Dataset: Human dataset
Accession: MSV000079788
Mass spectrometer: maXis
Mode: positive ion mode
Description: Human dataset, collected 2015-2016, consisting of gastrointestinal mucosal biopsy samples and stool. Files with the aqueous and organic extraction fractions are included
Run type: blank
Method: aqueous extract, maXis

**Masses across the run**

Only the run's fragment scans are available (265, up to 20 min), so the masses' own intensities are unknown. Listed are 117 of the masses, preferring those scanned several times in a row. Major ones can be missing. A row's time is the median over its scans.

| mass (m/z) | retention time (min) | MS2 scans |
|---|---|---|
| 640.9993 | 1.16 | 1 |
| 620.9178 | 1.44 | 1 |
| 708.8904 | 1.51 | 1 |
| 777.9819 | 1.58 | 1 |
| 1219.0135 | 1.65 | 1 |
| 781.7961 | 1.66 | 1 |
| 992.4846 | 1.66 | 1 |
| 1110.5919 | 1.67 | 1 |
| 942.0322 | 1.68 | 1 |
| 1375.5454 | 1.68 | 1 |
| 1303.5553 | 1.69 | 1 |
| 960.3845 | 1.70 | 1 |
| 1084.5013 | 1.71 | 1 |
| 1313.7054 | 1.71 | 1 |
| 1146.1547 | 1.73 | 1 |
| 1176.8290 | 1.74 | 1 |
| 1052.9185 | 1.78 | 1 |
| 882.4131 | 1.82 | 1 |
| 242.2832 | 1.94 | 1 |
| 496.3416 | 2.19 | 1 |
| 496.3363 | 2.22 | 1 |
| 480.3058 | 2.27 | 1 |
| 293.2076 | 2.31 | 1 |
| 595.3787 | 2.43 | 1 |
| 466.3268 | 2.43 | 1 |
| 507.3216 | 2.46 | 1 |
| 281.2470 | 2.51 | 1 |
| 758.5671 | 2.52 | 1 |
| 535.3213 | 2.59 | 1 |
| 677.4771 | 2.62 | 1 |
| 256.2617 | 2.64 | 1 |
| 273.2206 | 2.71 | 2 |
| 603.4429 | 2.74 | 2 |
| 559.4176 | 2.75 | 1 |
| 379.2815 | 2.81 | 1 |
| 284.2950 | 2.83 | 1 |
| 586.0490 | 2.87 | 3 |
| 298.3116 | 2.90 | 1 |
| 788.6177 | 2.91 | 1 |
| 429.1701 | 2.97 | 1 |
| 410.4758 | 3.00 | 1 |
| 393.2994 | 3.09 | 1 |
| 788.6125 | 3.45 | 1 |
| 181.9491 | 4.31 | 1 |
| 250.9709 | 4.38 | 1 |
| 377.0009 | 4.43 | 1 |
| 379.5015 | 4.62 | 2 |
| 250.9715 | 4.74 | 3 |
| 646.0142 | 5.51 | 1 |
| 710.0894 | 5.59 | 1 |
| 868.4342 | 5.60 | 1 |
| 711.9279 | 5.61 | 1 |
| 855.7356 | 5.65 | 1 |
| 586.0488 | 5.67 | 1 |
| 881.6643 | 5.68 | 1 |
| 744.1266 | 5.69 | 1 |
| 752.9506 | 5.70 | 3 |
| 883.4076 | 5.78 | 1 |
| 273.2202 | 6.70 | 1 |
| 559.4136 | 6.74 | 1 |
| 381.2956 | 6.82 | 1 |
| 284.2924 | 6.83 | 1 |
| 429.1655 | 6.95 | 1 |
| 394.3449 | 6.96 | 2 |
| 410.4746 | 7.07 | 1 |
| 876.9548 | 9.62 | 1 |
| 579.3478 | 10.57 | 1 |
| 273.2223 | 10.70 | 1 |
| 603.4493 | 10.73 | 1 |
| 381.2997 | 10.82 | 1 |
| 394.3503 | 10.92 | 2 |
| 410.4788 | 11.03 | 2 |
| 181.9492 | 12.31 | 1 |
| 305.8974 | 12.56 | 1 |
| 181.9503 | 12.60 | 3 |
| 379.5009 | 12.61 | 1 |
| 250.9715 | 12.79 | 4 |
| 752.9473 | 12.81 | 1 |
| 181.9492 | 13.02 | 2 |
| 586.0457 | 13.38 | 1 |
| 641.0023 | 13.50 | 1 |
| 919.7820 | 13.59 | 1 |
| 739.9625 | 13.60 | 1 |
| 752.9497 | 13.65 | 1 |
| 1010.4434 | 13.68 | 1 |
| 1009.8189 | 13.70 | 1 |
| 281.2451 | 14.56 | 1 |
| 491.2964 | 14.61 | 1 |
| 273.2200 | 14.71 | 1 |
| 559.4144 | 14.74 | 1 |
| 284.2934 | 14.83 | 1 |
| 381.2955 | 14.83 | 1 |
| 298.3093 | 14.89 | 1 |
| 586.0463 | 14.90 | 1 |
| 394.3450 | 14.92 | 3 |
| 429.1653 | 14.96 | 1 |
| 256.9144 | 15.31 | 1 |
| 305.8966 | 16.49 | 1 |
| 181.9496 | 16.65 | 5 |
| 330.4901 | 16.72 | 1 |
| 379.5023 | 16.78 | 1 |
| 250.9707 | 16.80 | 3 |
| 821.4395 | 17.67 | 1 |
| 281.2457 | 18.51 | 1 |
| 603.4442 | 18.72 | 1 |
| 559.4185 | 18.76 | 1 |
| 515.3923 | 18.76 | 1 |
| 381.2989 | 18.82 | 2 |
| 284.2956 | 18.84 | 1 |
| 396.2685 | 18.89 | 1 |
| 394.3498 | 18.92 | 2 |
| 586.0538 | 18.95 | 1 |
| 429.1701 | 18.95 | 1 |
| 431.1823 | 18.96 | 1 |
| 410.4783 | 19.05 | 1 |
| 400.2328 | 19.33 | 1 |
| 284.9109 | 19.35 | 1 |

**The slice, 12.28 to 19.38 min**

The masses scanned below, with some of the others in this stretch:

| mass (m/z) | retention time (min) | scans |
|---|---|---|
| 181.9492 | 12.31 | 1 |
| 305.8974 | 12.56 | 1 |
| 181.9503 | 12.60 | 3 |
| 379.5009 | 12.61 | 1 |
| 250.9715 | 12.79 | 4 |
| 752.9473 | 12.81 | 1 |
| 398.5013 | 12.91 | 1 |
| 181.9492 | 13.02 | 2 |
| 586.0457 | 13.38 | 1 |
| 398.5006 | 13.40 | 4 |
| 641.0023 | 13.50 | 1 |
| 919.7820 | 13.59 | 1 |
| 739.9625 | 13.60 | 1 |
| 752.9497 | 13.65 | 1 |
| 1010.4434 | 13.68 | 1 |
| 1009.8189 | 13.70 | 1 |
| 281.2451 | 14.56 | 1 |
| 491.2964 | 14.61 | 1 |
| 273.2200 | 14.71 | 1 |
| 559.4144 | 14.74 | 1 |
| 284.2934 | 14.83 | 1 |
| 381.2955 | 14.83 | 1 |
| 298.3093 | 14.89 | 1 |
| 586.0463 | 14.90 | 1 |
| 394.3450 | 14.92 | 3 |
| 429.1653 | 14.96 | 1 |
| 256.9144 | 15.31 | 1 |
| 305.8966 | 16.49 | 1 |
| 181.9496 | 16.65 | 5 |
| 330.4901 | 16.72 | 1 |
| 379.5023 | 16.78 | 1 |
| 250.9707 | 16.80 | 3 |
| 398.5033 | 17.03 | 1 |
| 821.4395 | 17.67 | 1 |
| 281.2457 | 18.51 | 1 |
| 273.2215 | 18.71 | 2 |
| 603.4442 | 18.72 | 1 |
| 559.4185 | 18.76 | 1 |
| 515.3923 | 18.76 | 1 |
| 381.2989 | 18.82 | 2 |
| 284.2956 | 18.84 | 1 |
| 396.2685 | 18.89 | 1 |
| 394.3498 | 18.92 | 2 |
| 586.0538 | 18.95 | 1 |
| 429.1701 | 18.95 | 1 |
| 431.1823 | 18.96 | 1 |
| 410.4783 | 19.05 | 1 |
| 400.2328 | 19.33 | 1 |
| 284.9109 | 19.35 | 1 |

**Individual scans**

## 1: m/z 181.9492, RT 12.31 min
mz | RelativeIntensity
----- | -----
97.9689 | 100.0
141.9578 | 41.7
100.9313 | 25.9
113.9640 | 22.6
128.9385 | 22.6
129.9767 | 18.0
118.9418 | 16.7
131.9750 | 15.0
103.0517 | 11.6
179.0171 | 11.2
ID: Likely inorganic or metal-containing ion. This scan alone may not settle the call. Estimated probability 0.74.

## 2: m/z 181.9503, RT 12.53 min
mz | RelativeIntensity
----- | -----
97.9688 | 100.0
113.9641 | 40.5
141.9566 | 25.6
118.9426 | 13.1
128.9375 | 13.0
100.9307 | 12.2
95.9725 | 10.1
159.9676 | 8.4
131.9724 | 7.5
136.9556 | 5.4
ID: Likely inorganic or metal-containing ion. Estimated probability 0.80.

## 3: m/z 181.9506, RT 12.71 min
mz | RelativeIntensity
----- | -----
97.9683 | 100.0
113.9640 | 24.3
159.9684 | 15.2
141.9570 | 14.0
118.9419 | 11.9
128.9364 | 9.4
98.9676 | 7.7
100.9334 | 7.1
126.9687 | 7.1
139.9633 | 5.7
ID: Likely inorganic or metal-containing ion. Estimated probability 0.80.

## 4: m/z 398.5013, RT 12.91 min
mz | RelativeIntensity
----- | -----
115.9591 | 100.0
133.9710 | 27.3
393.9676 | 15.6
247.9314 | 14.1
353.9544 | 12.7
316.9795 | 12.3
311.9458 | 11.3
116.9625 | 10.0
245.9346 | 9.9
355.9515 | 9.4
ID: Likely inorganic or metal-containing ion. Estimated probability 0.80.

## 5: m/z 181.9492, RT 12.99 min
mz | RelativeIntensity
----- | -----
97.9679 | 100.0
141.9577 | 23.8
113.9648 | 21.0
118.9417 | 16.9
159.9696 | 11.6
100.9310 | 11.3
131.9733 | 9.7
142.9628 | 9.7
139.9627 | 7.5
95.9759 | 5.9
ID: Likely inorganic or metal-containing ion. Estimated probability 0.80.

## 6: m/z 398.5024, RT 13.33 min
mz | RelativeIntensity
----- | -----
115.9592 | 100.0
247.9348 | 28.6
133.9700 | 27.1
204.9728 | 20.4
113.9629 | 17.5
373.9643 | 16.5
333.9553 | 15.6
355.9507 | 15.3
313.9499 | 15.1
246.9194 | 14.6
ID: Likely inorganic or metal-containing ion. This scan alone may not settle the call. Estimated probability 0.72.

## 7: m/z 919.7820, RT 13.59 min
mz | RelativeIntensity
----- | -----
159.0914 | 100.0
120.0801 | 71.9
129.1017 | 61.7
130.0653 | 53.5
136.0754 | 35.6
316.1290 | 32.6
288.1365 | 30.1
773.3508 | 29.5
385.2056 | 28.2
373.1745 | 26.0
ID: By mass alone: 130.0653 C9H8N+, 120.0801 C8H10N+. Possible markers: 130.0653 (indole methylene), 120.0801 (phenylalanine immonium).

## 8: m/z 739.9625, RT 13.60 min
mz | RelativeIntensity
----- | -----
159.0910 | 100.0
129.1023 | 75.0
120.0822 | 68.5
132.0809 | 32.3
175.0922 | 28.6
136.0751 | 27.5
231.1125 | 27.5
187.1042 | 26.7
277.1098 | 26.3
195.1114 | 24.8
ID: By mass alone: 132.0809 C9H10N+.

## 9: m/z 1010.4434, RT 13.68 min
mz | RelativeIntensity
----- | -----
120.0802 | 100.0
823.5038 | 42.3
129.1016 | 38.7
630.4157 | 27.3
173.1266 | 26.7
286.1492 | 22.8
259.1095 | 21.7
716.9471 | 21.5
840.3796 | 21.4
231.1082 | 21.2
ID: By mass alone: 120.0802 C8H10N+. Possible markers: 120.0802 (phenylalanine immonium).

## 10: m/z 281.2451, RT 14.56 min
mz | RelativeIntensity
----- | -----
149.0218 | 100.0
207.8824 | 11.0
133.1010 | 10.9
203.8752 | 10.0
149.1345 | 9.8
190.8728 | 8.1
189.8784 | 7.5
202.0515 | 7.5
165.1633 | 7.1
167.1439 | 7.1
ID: Ion formula probably C18H33O2+. This scan alone may not settle the call. Much of the strong signal is not assigned to this ion.

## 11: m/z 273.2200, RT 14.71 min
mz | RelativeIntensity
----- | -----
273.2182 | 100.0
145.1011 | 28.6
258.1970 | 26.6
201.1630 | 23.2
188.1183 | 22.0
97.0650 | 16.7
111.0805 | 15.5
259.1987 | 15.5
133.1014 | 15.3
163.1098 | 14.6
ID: Ion formula C19H29O+; adduct and structure open.

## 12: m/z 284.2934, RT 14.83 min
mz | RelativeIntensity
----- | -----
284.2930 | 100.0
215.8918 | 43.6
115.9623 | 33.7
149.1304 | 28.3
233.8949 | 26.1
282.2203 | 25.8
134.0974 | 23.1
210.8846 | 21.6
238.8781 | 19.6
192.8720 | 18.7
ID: Ion formula probably C18H38NO+. Much of the strong signal is not assigned to this ion.

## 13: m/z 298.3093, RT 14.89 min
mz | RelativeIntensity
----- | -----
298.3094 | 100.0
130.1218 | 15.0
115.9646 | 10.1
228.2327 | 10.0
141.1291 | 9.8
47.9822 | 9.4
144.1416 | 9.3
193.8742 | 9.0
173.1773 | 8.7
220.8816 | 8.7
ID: Ion formula probably C19H40NO+.

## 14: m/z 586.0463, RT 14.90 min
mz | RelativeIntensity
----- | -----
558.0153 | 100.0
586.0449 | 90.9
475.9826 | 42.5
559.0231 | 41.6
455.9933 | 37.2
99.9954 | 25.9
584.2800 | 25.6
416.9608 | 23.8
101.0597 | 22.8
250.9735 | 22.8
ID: Neutral losses: C2H4 to 558.0153.

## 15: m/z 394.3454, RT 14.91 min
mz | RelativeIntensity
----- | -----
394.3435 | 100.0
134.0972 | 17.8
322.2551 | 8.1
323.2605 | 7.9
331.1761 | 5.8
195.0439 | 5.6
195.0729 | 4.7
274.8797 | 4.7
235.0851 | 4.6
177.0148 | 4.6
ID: Ion formula probably C28H44N+. This scan alone may not settle the call.

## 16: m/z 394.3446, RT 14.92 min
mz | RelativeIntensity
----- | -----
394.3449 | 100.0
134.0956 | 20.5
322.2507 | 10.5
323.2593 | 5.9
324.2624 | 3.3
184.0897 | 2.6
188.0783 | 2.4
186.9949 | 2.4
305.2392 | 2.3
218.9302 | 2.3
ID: Likely DODPA, CC(C)(C)CC(C)(C)c1ccc(Nc2ccc(C(C)(C)CC(C)(C)C)cc2)cc1 (C28H43N, [M+H]+). Estimated probability 0.80. Class: Benzene and substituted derivatives.
Peaks: 134.0956 C9H12N+; 322.2507 C23H32N+ from *C(C)(C)c1ccc(Nc2ccc(C(C)(C)CC(C)(C)C)cc2)cc1; 394.3449 C28H44N+ precursor
Candidates for C28H43N [M+H]+, with the chance of each: DODPA, CC(C)(C)CC(C)(C)c1ccc(Nc2ccc(C(C)(C)CC(C)(C)C)cc2)cc1, p=0.80; other, p=0.20

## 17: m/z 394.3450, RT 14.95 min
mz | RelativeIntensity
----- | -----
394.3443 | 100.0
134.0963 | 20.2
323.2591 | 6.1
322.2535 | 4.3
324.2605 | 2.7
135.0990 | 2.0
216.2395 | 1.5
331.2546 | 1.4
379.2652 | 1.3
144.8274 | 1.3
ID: Tentatively DODPA, CC(C)(C)CC(C)(C)c1ccc(Nc2ccc(C(C)(C)CC(C)(C)C)cc2)cc1 (C28H43N, [M+H]+). Estimated probability 0.63. Class: Benzene and substituted derivatives.
Peaks: 134.0963 C9H12N+; 322.2535 C23H32N+ (loss of C5H12); 394.3443 C28H44N+ precursor
Candidates for C28H43N [M+H]+, with the chance of each: DODPA, CC(C)(C)CC(C)(C)c1ccc(Nc2ccc(C(C)(C)CC(C)(C)C)cc2)cc1, p=0.63; CCC(C)CC(C)(C)c1ccc(Nc2ccc(C(C)(C)CC(C)(C)C)cc2)cc1, p=0.07; other, p=0.30

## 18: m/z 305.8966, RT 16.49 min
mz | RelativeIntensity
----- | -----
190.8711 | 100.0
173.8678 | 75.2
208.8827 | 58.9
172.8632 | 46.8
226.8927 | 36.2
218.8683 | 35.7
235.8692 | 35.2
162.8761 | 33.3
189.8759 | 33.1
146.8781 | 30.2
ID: Likely inorganic or metal-containing ion. Estimated probability 0.80.

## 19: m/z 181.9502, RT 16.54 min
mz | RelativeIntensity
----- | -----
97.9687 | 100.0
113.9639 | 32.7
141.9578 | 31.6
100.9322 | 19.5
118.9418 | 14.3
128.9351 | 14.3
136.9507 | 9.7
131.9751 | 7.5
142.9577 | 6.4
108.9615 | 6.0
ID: Likely inorganic or metal-containing ion. Estimated probability 0.80.

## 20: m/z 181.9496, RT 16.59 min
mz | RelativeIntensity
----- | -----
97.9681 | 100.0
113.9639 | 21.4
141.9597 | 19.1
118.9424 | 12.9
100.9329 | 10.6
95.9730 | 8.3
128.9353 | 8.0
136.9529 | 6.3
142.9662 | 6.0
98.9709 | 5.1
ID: Likely inorganic or metal-containing ion. Estimated probability 0.80.

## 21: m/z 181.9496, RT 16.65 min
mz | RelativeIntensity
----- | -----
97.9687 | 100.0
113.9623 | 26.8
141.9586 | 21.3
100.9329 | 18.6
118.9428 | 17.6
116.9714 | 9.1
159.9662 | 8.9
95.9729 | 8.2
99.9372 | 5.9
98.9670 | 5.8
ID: Likely inorganic or metal-containing ion. Estimated probability 0.80.

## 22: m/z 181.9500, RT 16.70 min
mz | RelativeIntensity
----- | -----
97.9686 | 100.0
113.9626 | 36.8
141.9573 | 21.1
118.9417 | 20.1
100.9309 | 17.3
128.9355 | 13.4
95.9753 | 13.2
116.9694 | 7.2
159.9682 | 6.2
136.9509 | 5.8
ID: Likely inorganic or metal-containing ion. Estimated probability 0.80.

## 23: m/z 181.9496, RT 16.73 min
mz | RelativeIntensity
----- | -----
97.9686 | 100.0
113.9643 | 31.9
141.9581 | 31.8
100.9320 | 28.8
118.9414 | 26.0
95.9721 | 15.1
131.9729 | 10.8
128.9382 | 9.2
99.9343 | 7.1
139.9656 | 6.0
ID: Likely inorganic or metal-containing ion. Estimated probability 0.80.

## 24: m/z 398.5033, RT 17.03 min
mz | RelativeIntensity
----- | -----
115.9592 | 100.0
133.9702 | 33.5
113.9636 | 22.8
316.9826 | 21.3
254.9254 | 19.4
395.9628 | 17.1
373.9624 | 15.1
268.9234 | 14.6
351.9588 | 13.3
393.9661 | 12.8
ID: Likely inorganic or metal-containing ion. Estimated probability 0.80.

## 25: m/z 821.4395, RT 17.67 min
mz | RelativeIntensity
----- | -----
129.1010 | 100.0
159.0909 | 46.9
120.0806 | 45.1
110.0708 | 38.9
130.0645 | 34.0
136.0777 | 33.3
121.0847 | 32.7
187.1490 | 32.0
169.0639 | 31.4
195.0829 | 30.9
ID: By mass alone: 159.0909 C10H11N2+, 130.0645 C9H8N+, 121.0847 C5H13O3+, 120.0806 C8H10N+. Possible markers: 159.0909 (tryptophan immonium), 130.0645 (indole methylene), 120.0806 (phenylalanine immonium).

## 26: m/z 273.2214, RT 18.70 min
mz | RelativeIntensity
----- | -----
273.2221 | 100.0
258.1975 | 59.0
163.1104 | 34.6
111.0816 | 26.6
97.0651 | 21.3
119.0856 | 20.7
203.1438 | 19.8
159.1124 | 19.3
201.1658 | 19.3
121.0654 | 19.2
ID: Likely formula C19H28O ([M+H]+, ion C19H29O+). Estimated probability 0.91.
Peaks: 97.0651 C6H9O+; 119.0856 C9H11+; 121.0654 C8H9O+; 163.1104 C11H15O+; 203.1438 C14H19O+ (loss of C5H10); 273.2221 C19H29O+ precursor

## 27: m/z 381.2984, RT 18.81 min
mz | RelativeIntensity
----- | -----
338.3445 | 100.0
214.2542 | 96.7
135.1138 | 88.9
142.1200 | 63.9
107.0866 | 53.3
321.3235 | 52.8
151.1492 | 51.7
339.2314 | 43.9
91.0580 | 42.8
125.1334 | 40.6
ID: Ion formula probably C23H41O4+. Much of the strong signal is not assigned to this ion.

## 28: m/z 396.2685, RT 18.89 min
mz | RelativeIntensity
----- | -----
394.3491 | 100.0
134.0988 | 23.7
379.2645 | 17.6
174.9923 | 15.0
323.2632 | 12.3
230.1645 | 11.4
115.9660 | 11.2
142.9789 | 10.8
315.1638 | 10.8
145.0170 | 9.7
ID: Unassigned.

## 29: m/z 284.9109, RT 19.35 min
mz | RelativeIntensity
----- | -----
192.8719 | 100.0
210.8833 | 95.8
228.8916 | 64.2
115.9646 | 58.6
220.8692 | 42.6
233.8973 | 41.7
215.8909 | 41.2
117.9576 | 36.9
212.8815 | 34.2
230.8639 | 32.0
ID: Likely inorganic or metal-containing ion. Estimated probability 0.80.

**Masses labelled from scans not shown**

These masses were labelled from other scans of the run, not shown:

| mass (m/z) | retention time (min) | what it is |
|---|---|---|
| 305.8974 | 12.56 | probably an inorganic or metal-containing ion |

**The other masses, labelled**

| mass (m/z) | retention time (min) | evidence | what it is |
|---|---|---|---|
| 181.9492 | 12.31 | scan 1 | probably an inorganic or metal-containing ion |
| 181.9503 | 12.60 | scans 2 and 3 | probably an inorganic or metal-containing ion |
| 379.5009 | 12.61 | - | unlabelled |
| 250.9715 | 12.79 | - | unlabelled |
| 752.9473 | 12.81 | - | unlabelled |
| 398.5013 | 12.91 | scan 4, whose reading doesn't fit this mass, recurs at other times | unlabelled (perhaps background, or a peak's tail) |
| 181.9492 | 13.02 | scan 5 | probably an inorganic or metal-containing ion |
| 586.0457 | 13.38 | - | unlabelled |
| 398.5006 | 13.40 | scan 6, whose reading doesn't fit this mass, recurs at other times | unlabelled (perhaps background, or a peak's tail) |
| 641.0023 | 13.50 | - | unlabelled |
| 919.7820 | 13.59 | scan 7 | unlabelled |
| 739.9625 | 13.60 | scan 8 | unlabelled |
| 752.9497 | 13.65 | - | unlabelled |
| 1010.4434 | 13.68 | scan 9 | unlabelled |
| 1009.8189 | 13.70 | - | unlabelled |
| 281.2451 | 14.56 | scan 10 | tentatively C18H33O2+ (the spectrum may be mixed) |
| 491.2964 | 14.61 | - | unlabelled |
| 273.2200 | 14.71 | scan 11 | probably C19H29O+ |
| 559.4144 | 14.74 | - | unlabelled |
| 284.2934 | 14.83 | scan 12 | tentatively C18H38NO+ (the spectrum may be mixed) |
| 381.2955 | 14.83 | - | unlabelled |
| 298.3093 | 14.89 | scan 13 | tentatively C19H40NO+ |
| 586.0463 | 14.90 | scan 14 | unlabelled |
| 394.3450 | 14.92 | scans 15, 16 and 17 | likely DODPA, C28H43N [M+H]+, usually a lab contaminant |
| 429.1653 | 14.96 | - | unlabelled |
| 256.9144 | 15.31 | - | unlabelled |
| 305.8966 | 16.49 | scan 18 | probably an inorganic or metal-containing ion |
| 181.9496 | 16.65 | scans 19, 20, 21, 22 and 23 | probably an inorganic or metal-containing ion |
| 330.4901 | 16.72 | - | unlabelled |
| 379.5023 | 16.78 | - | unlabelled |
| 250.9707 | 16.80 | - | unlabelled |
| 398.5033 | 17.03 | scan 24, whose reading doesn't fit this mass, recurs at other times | unlabelled (perhaps background, or a peak's tail) |
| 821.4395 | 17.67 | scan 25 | unlabelled |
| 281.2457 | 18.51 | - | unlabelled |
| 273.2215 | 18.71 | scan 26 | probably C19H28O [M+H]+ |
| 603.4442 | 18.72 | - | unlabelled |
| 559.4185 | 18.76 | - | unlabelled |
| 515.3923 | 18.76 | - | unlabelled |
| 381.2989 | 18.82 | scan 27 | tentatively C23H41O4+ (the spectrum may be mixed) |
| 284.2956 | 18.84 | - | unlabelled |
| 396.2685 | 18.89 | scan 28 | unlabelled |
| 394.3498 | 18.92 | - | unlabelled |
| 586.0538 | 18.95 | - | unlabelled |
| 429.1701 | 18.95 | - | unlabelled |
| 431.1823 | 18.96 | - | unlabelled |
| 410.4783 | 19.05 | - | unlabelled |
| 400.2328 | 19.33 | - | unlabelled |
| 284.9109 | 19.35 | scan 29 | probably an inorganic or metal-containing ion |